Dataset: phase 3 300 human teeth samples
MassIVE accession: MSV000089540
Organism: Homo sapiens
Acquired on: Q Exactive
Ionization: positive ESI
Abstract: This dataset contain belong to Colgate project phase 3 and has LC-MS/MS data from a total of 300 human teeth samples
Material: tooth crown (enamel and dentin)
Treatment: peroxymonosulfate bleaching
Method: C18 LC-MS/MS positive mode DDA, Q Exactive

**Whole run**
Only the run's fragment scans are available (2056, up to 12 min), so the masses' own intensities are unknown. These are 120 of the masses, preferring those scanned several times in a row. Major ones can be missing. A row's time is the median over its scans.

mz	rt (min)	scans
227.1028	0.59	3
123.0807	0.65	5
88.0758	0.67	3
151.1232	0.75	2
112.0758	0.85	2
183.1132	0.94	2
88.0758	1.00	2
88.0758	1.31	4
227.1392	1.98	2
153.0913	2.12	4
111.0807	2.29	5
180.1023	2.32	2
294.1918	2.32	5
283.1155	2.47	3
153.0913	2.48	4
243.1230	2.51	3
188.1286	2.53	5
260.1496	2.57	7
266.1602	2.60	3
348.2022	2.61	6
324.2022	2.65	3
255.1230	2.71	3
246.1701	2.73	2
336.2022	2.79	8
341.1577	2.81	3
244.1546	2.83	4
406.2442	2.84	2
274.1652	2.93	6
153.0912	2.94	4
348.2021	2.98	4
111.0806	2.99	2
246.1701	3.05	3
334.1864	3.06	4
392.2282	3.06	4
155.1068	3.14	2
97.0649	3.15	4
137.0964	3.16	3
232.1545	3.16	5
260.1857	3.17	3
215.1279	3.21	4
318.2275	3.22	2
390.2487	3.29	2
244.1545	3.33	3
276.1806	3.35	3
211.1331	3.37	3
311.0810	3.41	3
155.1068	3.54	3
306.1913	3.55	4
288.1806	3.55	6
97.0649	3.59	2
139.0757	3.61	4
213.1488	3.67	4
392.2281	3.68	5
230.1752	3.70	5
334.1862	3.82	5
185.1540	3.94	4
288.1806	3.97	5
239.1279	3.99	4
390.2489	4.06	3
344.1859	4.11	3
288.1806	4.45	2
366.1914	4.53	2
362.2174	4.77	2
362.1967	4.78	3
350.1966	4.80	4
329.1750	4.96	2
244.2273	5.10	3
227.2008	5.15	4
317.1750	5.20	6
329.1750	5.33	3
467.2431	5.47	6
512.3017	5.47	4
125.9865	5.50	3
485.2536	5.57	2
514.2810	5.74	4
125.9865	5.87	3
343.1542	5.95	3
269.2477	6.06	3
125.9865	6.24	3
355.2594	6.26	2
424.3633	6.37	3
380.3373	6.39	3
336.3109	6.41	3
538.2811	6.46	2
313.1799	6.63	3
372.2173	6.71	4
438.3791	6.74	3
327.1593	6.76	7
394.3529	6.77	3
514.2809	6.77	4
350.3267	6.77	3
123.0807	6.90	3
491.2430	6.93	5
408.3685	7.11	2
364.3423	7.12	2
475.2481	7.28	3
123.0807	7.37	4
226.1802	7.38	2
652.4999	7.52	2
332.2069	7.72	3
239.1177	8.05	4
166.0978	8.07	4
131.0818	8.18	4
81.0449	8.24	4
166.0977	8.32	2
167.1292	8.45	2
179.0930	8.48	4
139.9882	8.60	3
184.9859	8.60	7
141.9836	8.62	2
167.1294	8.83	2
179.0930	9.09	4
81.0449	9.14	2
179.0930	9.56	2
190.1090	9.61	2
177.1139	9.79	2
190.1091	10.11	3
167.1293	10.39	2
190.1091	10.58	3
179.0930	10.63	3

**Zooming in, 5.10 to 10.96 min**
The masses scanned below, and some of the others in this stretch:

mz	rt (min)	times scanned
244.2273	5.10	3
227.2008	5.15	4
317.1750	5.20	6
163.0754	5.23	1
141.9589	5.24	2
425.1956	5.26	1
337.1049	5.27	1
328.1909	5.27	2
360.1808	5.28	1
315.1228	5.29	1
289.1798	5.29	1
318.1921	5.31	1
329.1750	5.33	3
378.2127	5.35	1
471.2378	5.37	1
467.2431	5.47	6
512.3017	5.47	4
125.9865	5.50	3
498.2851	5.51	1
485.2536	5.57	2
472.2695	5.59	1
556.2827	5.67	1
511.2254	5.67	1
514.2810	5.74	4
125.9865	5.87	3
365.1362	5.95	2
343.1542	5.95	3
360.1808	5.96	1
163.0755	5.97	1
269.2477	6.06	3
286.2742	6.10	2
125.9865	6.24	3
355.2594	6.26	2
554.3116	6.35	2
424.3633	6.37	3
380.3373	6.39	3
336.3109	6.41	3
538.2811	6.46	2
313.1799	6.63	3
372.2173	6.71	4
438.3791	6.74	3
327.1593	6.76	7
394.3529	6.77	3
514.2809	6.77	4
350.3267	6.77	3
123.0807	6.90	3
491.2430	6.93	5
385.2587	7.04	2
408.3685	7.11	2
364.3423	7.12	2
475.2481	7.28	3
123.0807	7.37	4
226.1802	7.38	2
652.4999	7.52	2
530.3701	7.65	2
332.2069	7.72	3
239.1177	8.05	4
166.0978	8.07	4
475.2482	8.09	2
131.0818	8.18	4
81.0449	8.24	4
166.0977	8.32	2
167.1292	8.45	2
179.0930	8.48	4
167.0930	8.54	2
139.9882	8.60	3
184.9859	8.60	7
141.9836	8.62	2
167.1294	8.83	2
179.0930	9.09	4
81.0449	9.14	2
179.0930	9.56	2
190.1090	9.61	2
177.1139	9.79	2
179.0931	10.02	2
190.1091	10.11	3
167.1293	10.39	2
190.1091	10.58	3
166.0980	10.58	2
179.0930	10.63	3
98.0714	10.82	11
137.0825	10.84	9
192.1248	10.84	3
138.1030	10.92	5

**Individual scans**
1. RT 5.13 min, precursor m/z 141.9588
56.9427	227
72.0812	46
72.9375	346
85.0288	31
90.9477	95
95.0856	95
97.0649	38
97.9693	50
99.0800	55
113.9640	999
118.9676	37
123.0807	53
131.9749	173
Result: Likely iron adduct ion: FeC3H4NO2+. Confidence 0.97.

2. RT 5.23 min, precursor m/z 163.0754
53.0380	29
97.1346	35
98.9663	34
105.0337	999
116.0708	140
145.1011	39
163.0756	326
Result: The ion is C10H11O2+. Possibly formed in the source. Confidence 1.00.
Annotated peaks:
105.0337 = C7H5O+ loss of C3H6O
163.0756 = precursor

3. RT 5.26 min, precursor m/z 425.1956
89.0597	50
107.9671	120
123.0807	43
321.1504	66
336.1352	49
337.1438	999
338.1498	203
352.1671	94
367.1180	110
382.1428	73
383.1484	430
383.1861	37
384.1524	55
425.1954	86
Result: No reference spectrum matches. Tentative formulas, best first: C17H33N2O8S+, score 0.12. Precursor loses C3H6 to 383.1484. Low-mass fragments fit 89.0597 C4H9O2+.

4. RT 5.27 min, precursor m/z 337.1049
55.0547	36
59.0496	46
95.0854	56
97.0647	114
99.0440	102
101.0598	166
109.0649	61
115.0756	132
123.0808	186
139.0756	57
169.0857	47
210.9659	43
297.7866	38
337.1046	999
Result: Best ion formula, uncertain: C18H18NaO5+. This scan alone may not settle the call. Confidence 0.90.
Possible structures for C18H18O5 [M+Na]+ (probability):
[1-(4-methoxyphenyl)-1-oxopropan-2-yl] 2-phenoxyacetate, COc1ccc(C(=O)C(C)OC(=O)COc2ccccc2)cc1 (0.12)
4-[(E)-2-(3,4,5-trimethoxyphenyl)ethenyl]benzoic acid, COc1cc(C=Cc2ccc(C(=O)O)cc2)cc(OC)c1OC (0.04)
O=C(O)CC1COc2cc(OCCOc3ccccc3)ccc21 (0.04)
none of these (0.80)
Annotated peaks:
55.0547 = C4H7+
59.0496 = C3H7O+
95.0854 = C7H11+
97.0647 = C6H9O+
99.0440 = C5H7O2+
101.0598 = C5H9O2+
109.0649 = C7H9O+
115.0756 = C6H11O2+
139.0756 = C8H11O2+
169.0857 = C9H13O3+
337.1046 = precursor

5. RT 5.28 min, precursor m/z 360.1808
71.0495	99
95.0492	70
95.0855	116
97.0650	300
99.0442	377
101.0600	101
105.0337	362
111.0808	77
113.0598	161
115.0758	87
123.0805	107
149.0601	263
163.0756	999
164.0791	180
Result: [M+NH4]+ of C20H22O5; probably Di(propylene glycol) dibenzoate, CC(COCC(C)OC(=O)c1ccccc1)OC(=O)c1ccccc1 or a near isomer. Confidence 0.73.
Possible structures for C20H22O5 [M+NH4]+ (probability):
Di(propylene glycol) dibenzoate, CC(COCC(C)OC(=O)c1ccccc1)OC(=O)c1ccccc1 (0.29)
2-(2-benzoyloxypropoxy)propyl benzoate, CC(COC(=O)c1ccccc1)OCC(C)OC(=O)c1ccccc1 (0.11)
2-(1-benzoyloxypropan-2-yloxy)propyl benzoate, CC(COC(=O)c1ccccc1)OC(C)COC(=O)c1ccccc1 (0.04)
3-(3-benzoyloxypropoxy)propyl benzoate, O=C(OCCCOCCCOC(=O)c1ccccc1)c1ccccc1 (0.04)
none of these (0.52)
Annotated peaks:
71.0495 = C4H7O+
95.0492 = C6H7O+
95.0855 = C7H11+
97.0650 = C6H9O+
99.0442 = C5H7O2+
101.0600 = C5H9O2+
105.0337 = C7H5O+
111.0808 = C7H11O+
113.0598 = C6H9O2+
115.0758 = C6H11O2+
149.0601 = C9H9O2+
163.0756 = C10H11O2+

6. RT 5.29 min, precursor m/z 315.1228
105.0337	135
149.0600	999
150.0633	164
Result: [M+H]+ of C18H18O5, probably Diethylene glycol dibenzoate, O=C(OCCOCCOC(=O)c1ccccc1)c1ccccc1. Confidence 0.84.
Possible structures for C18H18O5 [M+H]+ (probability):
Diethylene glycol dibenzoate, O=C(OCCOCCOC(=O)c1ccccc1)c1ccccc1 (0.84)
none of these (0.16)
Annotated peaks:
105.0337 = C7H5O+ benzoyl
149.0600 = C9H9O2+ (*CCOC(=O)c1ccccc1)

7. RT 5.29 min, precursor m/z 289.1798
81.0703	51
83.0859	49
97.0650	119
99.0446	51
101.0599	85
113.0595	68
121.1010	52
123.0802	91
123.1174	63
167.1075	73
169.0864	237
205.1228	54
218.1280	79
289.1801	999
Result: Best ion formula, uncertain: C18H25O3+. Confidence 0.76.
Annotated peaks:
81.0703 = C6H9+
83.0859 = C6H11+
97.0650 = C6H9O+
99.0446 = C5H7O2+
101.0599 = C5H9O2+
113.0595 = C6H9O2+
121.1010 = C9H13+
123.1174 = C9H15+
167.1075 = C10H15O2+
169.0864 = C9H13O3+
205.1228 = C13H17O2+ loss of C5H8O
289.1801 = precursor

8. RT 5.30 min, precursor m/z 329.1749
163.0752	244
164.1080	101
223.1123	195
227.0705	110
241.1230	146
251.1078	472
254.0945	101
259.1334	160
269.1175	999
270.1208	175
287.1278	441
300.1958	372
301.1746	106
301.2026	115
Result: Ion C20H25O4+, likely [M+H]+ of C20H24O4; structure open. Confidence 0.94.
Annotated peaks:
163.0752 = C10H11O2+
223.1123 = C16H15O+
227.0705 = C14H11O3+
241.1230 = C16H17O2+ loss of C4H8O2
251.1078 = C17H15O2+
254.0945 = C16H14O3+•
259.1334 = C16H19O3+ loss of C4H6O
269.1175 = C17H17O3+ loss of C3H8O
287.1278 = C17H19O4+ loss of C3H6

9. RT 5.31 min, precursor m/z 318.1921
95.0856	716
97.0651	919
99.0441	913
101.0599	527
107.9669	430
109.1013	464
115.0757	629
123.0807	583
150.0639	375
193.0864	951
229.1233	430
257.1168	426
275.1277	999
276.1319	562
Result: Ion C15H28NO6+, likely [M+NH4]+ of C15H24O6; structure open. This scan alone may not settle the call. Confidence 0.77.
Annotated peaks:
95.0856 = C7H11+
97.0651 = C6H9O+
99.0441 = C5H7O2+
101.0599 = C5H9O2+
109.1013 = C8H13+
115.0757 = C6H11O2+
229.1233 = C15H17O2+

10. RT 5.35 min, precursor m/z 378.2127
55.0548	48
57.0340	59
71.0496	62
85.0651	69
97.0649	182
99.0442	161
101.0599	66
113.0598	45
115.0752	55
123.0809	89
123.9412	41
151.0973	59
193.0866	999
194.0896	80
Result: Ion C17H32NO8+, likely [M+NH4]+ of C17H28O8; structure open. This scan alone may not settle the call. Confidence 0.82.
Annotated peaks:
55.0548 = C4H7+
57.0340 = C3H5O+
71.0496 = C4H7O+
85.0651 = C5H9O+
97.0649 = C6H9O+
99.0442 = C5H7O2+
101.0599 = C5H9O2+
113.0598 = C6H9O2+
115.0752 = C6H11O2+
151.0973 = C6H15O4+
193.0866 = C11H13O3+

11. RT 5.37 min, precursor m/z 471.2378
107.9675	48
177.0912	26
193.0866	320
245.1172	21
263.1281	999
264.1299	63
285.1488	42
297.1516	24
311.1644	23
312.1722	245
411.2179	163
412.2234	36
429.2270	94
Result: Best ion formula, uncertain: C27H35O7+. Confidence 0.54.
Annotated peaks:
193.0866 = C11H13O3+
263.1281 = C15H19O4+
285.1488 = C18H21O3+
312.1722 = C20H24O3+•
411.2179 = C25H31O5+ loss of C2H4O2
429.2270 = C25H33O6+ loss of C2H2O

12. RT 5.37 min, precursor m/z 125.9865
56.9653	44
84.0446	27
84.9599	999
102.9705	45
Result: Likely calcium adduct ion: CaC3H4NO2+. Confidence 0.65.

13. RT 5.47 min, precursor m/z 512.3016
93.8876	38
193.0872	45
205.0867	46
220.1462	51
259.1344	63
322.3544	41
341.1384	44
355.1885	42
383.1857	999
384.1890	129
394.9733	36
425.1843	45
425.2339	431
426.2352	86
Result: Ion C30H42NO6+, likely [M+NH4]+ of C30H38O6; structure open. This scan alone may not settle the call. Confidence 0.84.
Annotated peaks:
193.0872 = C11H13O3+
205.0867 = C12H13O3+
341.1384 = C20H21O5+
383.1857 = C23H27O5+
425.2339 = C26H33O5+ loss of C4H9NO

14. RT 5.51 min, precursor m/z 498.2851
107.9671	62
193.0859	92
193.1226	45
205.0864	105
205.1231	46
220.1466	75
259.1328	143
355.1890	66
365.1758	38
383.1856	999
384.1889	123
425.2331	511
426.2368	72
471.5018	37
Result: Best ion formula, uncertain: C29H40NO6+. Confidence 0.62.
Annotated peaks:
193.0859 = C11H13O3+
193.1226 = C12H17O2+
205.0864 = C12H13O3+
205.1231 = C13H17O2+
259.1328 = C16H19O3+
383.1856 = C23H27O5+
425.2331 = C26H33O5+ loss of C3H7NO

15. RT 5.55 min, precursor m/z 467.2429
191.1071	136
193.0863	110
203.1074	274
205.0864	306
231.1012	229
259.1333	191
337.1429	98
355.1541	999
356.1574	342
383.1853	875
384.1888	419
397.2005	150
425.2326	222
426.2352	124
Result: Ion C28H35O6+, likely [M+H]+ of C28H34O6; structure open. Confidence 0.76.
Annotated peaks:
191.1071 = C12H15O2+
193.0863 = C11H13O3+
203.1074 = C13H15O2+
205.0864 = C12H13O3+
231.1012 = C14H15O3+
259.1333 = C16H19O3+
355.1541 = C21H23O5+
383.1853 = C23H27O5+ loss of C5H8O
397.2005 = C24H29O5+ loss of C4H6O
425.2326 = C26H33O5+ loss of C2H2O

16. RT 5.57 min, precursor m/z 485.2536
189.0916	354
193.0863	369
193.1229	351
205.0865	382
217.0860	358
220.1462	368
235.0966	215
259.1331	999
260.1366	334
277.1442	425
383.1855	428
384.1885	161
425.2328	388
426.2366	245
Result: Ion C28H37O7+, likely [M+H]+ of C28H36O7; structure open. Confidence 0.89.
Possible structures for C28H36O7 [M+H]+ (probability):
CCCc1c(OCCCOc2ccc(C(C)=O)c(OC)c2CCC)ccc2c1OC(C(=O)O)CC2 (0.39)
none of these (0.61)
Annotated peaks:
189.0916 = C12H13O2+
193.0863 = C11H13O3+
193.1229 = C12H17O2+
205.0865 = C12H13O3+
217.0860 = C13H13O3+
220.1462 = C14H20O2+•
235.0966 = C13H15O4+
259.1331 = C16H19O3+
277.1442 = C16H21O4+
383.1855 = C23H27O5+
425.2328 = C26H33O5+ loss of C2H4O2

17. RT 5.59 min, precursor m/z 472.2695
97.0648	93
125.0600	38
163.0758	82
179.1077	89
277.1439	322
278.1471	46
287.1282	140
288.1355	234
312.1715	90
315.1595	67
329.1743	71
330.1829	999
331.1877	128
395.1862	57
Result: Best ion formula, uncertain: C27H38NO6+. Confidence 0.59.
Annotated peaks:
97.0648 = C6H9O+
163.0758 = C10H11O2+
179.1077 = C11H15O2+
277.1439 = C16H21O4+
287.1282 = C17H19O4+
288.1355 = C17H20O4+•
315.1595 = C19H23O4+
330.1829 = C20H26O4+•
395.1862 = C24H27O5+

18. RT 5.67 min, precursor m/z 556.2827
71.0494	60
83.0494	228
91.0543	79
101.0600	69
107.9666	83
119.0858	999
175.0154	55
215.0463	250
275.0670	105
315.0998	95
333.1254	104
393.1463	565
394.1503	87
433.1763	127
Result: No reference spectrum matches. No formula scored well. Low-mass fragments fit 119.0858 C9H11+, 101.0600 C5H9O2+, 91.0543 C7H7+, 83.0494 C5H7O+, 71.0494 C4H7O+.

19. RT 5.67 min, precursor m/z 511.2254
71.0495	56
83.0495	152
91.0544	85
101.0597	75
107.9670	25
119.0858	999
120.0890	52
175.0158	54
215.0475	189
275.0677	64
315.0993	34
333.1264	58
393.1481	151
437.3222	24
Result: Best ion formula, uncertain: C29H36O6P+. Confidence 0.78.
Possible structures for C29H35O6P [M+H]+ (probability):
CC(C)(c1ccccc1)c1ccc(OP2(=O)OCC(CO)(CO)CO2)c(C(C)(C)c2ccccc2)c1 (in silico) (0.10)
none of these (0.90)
Annotated peaks:
71.0495 = C4H7O+
83.0495 = C5H7O+
91.0544 = C7H7+
101.0597 = C5H9O2+
119.0858 = C9H11+
175.0158 = C6H8O4P+
215.0475 = C9H12O4P+
275.0677 = C11H16O6P+
333.1264 = C18H22O4P+
393.1481 = C20H26O6P+

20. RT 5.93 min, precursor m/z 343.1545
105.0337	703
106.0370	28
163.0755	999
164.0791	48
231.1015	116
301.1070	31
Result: The ion is C20H23O5+. Confidence 1.00. Likely class: Benzene and substituted derivatives.
Annotated peaks:
105.0337 = C7H5O+
163.0755 = C10H11O2+
231.1015 = C14H15O3+

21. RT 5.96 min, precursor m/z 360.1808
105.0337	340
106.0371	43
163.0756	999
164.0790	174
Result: Tentatively Di(propylene glycol) dibenzoate, CC(COCC(C)OC(=O)c1ccccc1)OC(=O)c1ccccc1 (C20H22O5, [M+NH4]+). Confidence 0.63. Likely class: Benzene and substituted derivatives.
Possible structures for C20H22O5 [M+NH4]+ (probability):
Di(propylene glycol) dibenzoate, CC(COCC(C)OC(=O)c1ccccc1)OC(=O)c1ccccc1 (0.63)
2-(2-benzoyloxypropoxy)propyl benzoate, CC(COC(=O)c1ccccc1)OCC(C)OC(=O)c1ccccc1 (0.14)
2-(1-benzoyloxypropan-2-yloxy)propyl benzoate, CC(COC(=O)c1ccccc1)OC(C)COC(=O)c1ccccc1 (0.06)
3-(3-benzoyloxypropoxy)propyl benzoate, O=C(OCCCOCCCOC(=O)c1ccccc1)c1ccccc1 (0.04)
none of these (0.13)
Annotated peaks:
105.0337 = C7H5O+
163.0756 = C10H11O2+

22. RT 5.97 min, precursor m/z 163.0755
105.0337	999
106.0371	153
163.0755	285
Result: The ion is C10H11O2+. Possibly formed in the source. Confidence 1.00.
Annotated peaks:
105.0337 = C7H5O+ loss of C3H6O
163.0755 = precursor

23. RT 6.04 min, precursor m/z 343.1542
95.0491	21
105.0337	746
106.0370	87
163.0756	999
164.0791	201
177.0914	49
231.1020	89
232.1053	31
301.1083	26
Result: Elutes with scan 21, and together they fit one molecule, C20H22O5, as [M+NH4]+ there and [M+H]+ here. The ion is then C20H23O5+.
Annotated peaks:
105.0337 = C7H5O+
163.0756 = C10H11O2+
177.0914 = C11H13O2+
231.1020 = C14H15O3+

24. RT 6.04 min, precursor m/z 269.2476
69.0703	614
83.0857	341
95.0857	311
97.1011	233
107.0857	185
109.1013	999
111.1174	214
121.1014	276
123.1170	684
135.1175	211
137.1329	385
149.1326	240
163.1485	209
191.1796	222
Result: Ion C17H33O2+, likely [M+H]+ of C17H32O2; structure open. Confidence 0.86.
Possible structures for C17H32O2 [M+H]+ (probability):
CC(O)CC1C(C)(O)CCC2C(C)(C)CCCC21C (0.16)
none of these (0.84)
Annotated peaks:
69.0703 = C5H9+
83.0857 = C6H11+
95.0857 = C7H11+
97.1011 = C7H13+
107.0857 = C8H11+
109.1013 = C8H13+
111.1174 = C8H15+
121.1014 = C9H13+
123.1170 = C9H15+
135.1175 = C10H15+
137.1329 = C10H17+
191.1796 = C14H23+

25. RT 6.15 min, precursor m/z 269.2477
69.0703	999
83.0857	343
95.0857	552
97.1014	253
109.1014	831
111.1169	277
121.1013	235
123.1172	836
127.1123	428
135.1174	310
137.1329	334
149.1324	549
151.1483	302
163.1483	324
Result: The ion is C17H33O2+. Confidence 1.00.
Annotated peaks:
69.0703 = C5H9+
83.0857 = C6H11+
95.0857 = C7H11+
97.1014 = C7H13+
109.1014 = C8H13+
111.1169 = C8H15+
121.1013 = C9H13+
123.1172 = C9H15+
127.1123 = C8H15O+
135.1174 = C10H15+
137.1329 = C10H17+
151.1483 = C11H19+

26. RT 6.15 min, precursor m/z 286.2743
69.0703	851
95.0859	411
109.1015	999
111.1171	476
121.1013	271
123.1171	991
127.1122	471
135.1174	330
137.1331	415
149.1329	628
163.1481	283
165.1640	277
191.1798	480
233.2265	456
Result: Elutes with scan 24, and together they fit one molecule, C17H32O2, as [M+H]+ there and [M+NH4]+ here. That would make the ion C17H36NO2+.
Annotated peaks:
69.0703 = C5H9+
95.0859 = C7H11+
109.1015 = C8H13+
111.1171 = C8H15+
121.1013 = C9H13+
123.1171 = C9H15+
127.1122 = C8H15O+
135.1174 = C10H15+
137.1331 = C10H17+
149.1329 = C11H17+
191.1798 = C14H23+
233.2265 = C17H29+ loss of 2 H2O + NH3

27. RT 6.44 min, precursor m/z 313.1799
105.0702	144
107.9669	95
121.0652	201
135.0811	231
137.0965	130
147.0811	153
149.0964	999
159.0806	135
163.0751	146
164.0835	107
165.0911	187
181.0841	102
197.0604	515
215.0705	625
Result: Ion C20H25O3+, likely [M+H]+ of C20H24O3; structure open. Confidence 0.93.
Annotated peaks:
105.0702 = C8H9+
121.0652 = C8H9O+
135.0811 = C9H11O+
137.0965 = C9H13O+
147.0811 = C10H11O+
149.0964 = C10H13O+
159.0806 = C11H11O+
163.0751 = C10H11O2+
164.0835 = C10H12O2+•
165.0911 = C10H13O2+
197.0604 = C13H9O2+
215.0705 = C13H11O3+ loss of C7H14

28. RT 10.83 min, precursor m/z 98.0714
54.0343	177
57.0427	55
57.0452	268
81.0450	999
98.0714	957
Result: Ion C4H8N3+, likely [M+H]+ of C4H7N3; structure open. Confidence 0.97.
Annotated peaks:
54.0343 = C3H4N+ loss of CH4N2
57.0452 = C2H5N2+ loss of C2H3N
81.0450 = C4H5N2+ loss of NH3
98.0714 = precursor

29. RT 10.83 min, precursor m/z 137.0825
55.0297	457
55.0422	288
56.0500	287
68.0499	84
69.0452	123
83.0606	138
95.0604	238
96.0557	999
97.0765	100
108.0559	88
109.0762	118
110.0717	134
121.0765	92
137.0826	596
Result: The ion is C6H9N4+. Confidence 0.99.
Annotated peaks:
55.0297 = C2H3N2+ loss of C4H6N2
56.0500 = C3H6N+ loss of C3H3N3
68.0499 = C4H6N+ loss of C2H3N3
69.0452 = C3H5N2+ loss of C3H4N2
83.0606 = C4H7N2+ loss of C2H2N2
95.0604 = C5H7N2+ loss of CH2N2
96.0557 = C4H6N3+ loss of C2H3N
97.0765 = C5H9N2+ loss of CN2
108.0559 = C5H6N3+ loss of CH3N
110.0717 = C5H8N3+ loss of HCN
137.0826 = precursor

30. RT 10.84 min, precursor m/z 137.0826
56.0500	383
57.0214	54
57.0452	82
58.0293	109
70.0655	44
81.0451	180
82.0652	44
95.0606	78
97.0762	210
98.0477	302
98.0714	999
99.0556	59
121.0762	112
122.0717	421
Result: The ion is C6H9N4+. Confidence 0.99.
Annotated peaks:
56.0500 = C3H6N+ loss of C3H3N3
57.0452 = C2H5N2+ loss of C4H4N2
70.0655 = C4H8N+ loss of C2HN3
81.0451 = C4H5N2+ loss of C2H4N2
82.0652 = C5H8N+ loss of CHN3
95.0606 = C5H7N2+ loss of CH2N2
97.0762 = C5H9N2+ loss of CN2
98.0714 = C4H8N3+ loss of C2HN

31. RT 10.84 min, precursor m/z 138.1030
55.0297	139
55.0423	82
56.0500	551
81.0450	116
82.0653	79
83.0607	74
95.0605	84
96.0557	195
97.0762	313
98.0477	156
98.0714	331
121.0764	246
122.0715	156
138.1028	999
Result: The ion is C7H12N3+. Confidence 0.99.
Annotated peaks:
55.0297 = C2H3N2+ loss of C5H9N
56.0500 = C3H6N+ loss of C4H6N2
81.0450 = C4H5N2+ loss of C3H7N
82.0653 = C5H8N+ loss of C2H4N2
83.0607 = C4H7N2+ loss of C3H5N
95.0605 = C5H7N2+ loss of C2H5N
96.0557 = C4H6N3+ loss of C3H6
97.0762 = C5H9N2+ loss of C2H3N
98.0714 = C4H8N3+ loss of C3H4
121.0764 = C7H9N2+ loss of NH3
122.0715 = C6H8N3+ loss of CH4
138.1028 = precursor

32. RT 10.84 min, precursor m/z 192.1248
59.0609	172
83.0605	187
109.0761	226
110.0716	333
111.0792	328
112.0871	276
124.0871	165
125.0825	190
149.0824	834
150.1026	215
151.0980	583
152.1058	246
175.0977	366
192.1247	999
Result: The ion is C9H14N5+. Confidence 0.98.
Annotated peaks:
59.0609 = C2H7N2+
83.0605 = C4H7N2+
109.0761 = C6H9N2+ loss of C3H5N3
110.0716 = C5H8N3+ loss of C4H6N2
112.0871 = C5H10N3+ loss of C4H4N2
124.0871 = C6H10N3+ loss of C3H4N2
125.0825 = C5H9N4+ loss of C4H5N
149.0824 = C7H9N4+ loss of C2H5N
150.1026 = C8H12N3+ loss of CH2N2
151.0980 = C7H11N4+ loss of C2H3N
152.1058 = C7H12N4+•
175.0977 = C9H11N4+ loss of NH3
192.1247 = precursor

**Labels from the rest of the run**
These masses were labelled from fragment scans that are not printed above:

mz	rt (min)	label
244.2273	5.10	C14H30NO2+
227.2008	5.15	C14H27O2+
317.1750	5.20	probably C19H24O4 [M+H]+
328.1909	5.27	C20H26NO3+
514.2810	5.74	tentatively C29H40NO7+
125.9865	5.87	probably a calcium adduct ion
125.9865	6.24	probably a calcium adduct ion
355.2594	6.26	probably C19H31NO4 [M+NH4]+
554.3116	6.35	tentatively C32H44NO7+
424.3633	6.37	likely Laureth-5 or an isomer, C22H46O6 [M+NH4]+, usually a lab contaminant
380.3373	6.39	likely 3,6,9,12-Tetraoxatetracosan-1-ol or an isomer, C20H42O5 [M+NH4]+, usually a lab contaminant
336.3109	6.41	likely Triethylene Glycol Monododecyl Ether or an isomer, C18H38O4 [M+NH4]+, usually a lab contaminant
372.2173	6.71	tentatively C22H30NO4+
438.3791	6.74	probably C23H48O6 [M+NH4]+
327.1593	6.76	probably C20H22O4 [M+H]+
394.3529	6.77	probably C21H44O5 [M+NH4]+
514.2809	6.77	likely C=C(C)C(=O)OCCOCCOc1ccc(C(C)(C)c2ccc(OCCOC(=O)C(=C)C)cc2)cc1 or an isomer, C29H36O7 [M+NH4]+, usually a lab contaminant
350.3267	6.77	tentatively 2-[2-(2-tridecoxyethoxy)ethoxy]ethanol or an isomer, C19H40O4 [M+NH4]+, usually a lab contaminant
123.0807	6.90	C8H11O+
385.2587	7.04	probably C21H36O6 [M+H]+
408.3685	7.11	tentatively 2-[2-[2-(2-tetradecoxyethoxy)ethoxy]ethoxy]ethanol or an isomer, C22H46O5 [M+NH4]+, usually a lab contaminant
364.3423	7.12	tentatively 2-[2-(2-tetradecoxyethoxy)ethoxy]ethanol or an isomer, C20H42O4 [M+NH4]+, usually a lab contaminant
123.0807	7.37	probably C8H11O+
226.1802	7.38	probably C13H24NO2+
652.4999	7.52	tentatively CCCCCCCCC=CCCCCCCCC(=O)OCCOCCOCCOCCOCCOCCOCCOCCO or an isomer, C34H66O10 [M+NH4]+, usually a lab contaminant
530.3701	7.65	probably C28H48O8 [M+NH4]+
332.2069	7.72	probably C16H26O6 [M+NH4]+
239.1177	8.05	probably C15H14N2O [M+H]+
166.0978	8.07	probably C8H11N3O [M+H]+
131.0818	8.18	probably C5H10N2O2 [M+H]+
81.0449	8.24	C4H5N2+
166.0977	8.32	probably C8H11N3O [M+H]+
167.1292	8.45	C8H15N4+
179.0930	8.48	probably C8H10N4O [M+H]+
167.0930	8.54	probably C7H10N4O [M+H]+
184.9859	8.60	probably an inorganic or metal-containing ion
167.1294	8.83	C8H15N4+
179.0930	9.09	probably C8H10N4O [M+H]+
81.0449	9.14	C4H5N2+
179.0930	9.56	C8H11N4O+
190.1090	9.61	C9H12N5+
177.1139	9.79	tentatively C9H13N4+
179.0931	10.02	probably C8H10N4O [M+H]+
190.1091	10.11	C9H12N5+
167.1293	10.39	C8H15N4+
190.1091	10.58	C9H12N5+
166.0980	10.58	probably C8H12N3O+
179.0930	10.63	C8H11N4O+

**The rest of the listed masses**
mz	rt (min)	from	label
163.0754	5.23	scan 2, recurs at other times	C10H11O2+ (perhaps background, or a peak's tail)
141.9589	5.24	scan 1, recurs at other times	probably an iron adduct ion (perhaps background, or a peak's tail)
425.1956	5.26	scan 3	not assigned
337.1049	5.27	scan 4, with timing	probably [M+Na]+ of the molecule that gives 315.1228 (likely Diethylene glycol dibenzoate), usually a lab contaminant
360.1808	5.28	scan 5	likely Di(propylene glycol) dibenzoate or an isomer, C20H22O5 [M+NH4]+, usually a lab contaminant
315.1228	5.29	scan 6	likely Diethylene glycol dibenzoate, C18H18O5 [M+H]+, usually a lab contaminant
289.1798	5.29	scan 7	tentatively C18H25O3+
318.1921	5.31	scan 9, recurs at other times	probably C15H24O6 [M+NH4]+ (perhaps background, or a peak's tail)
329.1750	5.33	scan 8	probably C20H24O4 [M+H]+
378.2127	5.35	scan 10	probably C17H28O8 [M+NH4]+
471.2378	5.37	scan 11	tentatively C27H35O7+
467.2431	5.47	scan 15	probably C28H34O6 [M+H]+
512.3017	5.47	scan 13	probably C30H38O6 [M+NH4]+
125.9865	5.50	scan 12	probably a calcium adduct ion
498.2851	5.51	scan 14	tentatively C29H40NO6+
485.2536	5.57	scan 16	probably C28H36O7 [M+H]+
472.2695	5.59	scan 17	tentatively C27H38NO6+
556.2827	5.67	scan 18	not assigned
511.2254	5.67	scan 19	tentatively C29H36O6P+
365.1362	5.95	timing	probably [M+Na]+ of the molecule that gives 360.1808 (tentatively Di(propylene glycol) dibenzoate), usually a lab contaminant
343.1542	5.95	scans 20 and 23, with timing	probably [M+H]+ of the molecule that gives 360.1808 (tentatively Di(propylene glycol) dibenzoate), usually a lab contaminant
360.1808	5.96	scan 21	tentatively Di(propylene glycol) dibenzoate, C20H22O5 [M+NH4]+, usually a lab contaminant
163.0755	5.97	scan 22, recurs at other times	C10H11O2+ (perhaps background, or a peak's tail)
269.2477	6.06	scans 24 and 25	probably C17H32O2 [M+H]+
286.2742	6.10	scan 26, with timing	probably [M+NH4]+ of the molecule that gives 269.2477 (C17H32O2)
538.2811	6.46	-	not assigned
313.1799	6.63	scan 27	probably C20H24O3 [M+H]+
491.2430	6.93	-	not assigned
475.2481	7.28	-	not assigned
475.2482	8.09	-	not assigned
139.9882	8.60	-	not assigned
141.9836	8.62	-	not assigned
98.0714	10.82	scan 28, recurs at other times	probably C4H7N3 [M+H]+ (perhaps background, or a peak's tail)
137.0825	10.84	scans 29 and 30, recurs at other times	C6H9N4+ (perhaps background, or a peak's tail)
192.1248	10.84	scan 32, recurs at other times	C9H14N5+ (perhaps background, or a peak's tail)
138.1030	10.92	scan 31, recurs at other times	C7H12N3+ (perhaps background, or a peak's tail)

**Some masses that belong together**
- At 5.29 min, 2 masses probably come from one molecule, likely Diethylene glycol dibenzoate (C18H18O5), usually a lab contaminant: 315.1228 [M+H]+ and 337.1049 [M+Na]+.
- At 5.96 min, 3 masses probably come from one molecule, tentatively Di(propylene glycol) dibenzoate (C20H22O5), usually a lab contaminant: 360.1808 [M+NH4]+, 343.1542 [M+H]+ and 365.1362 [M+Na]+.
- At 6.06 min, 2 masses probably come from one molecule, C17H32O2: 269.2477 [M+H]+ and 286.2742 [M+NH4]+.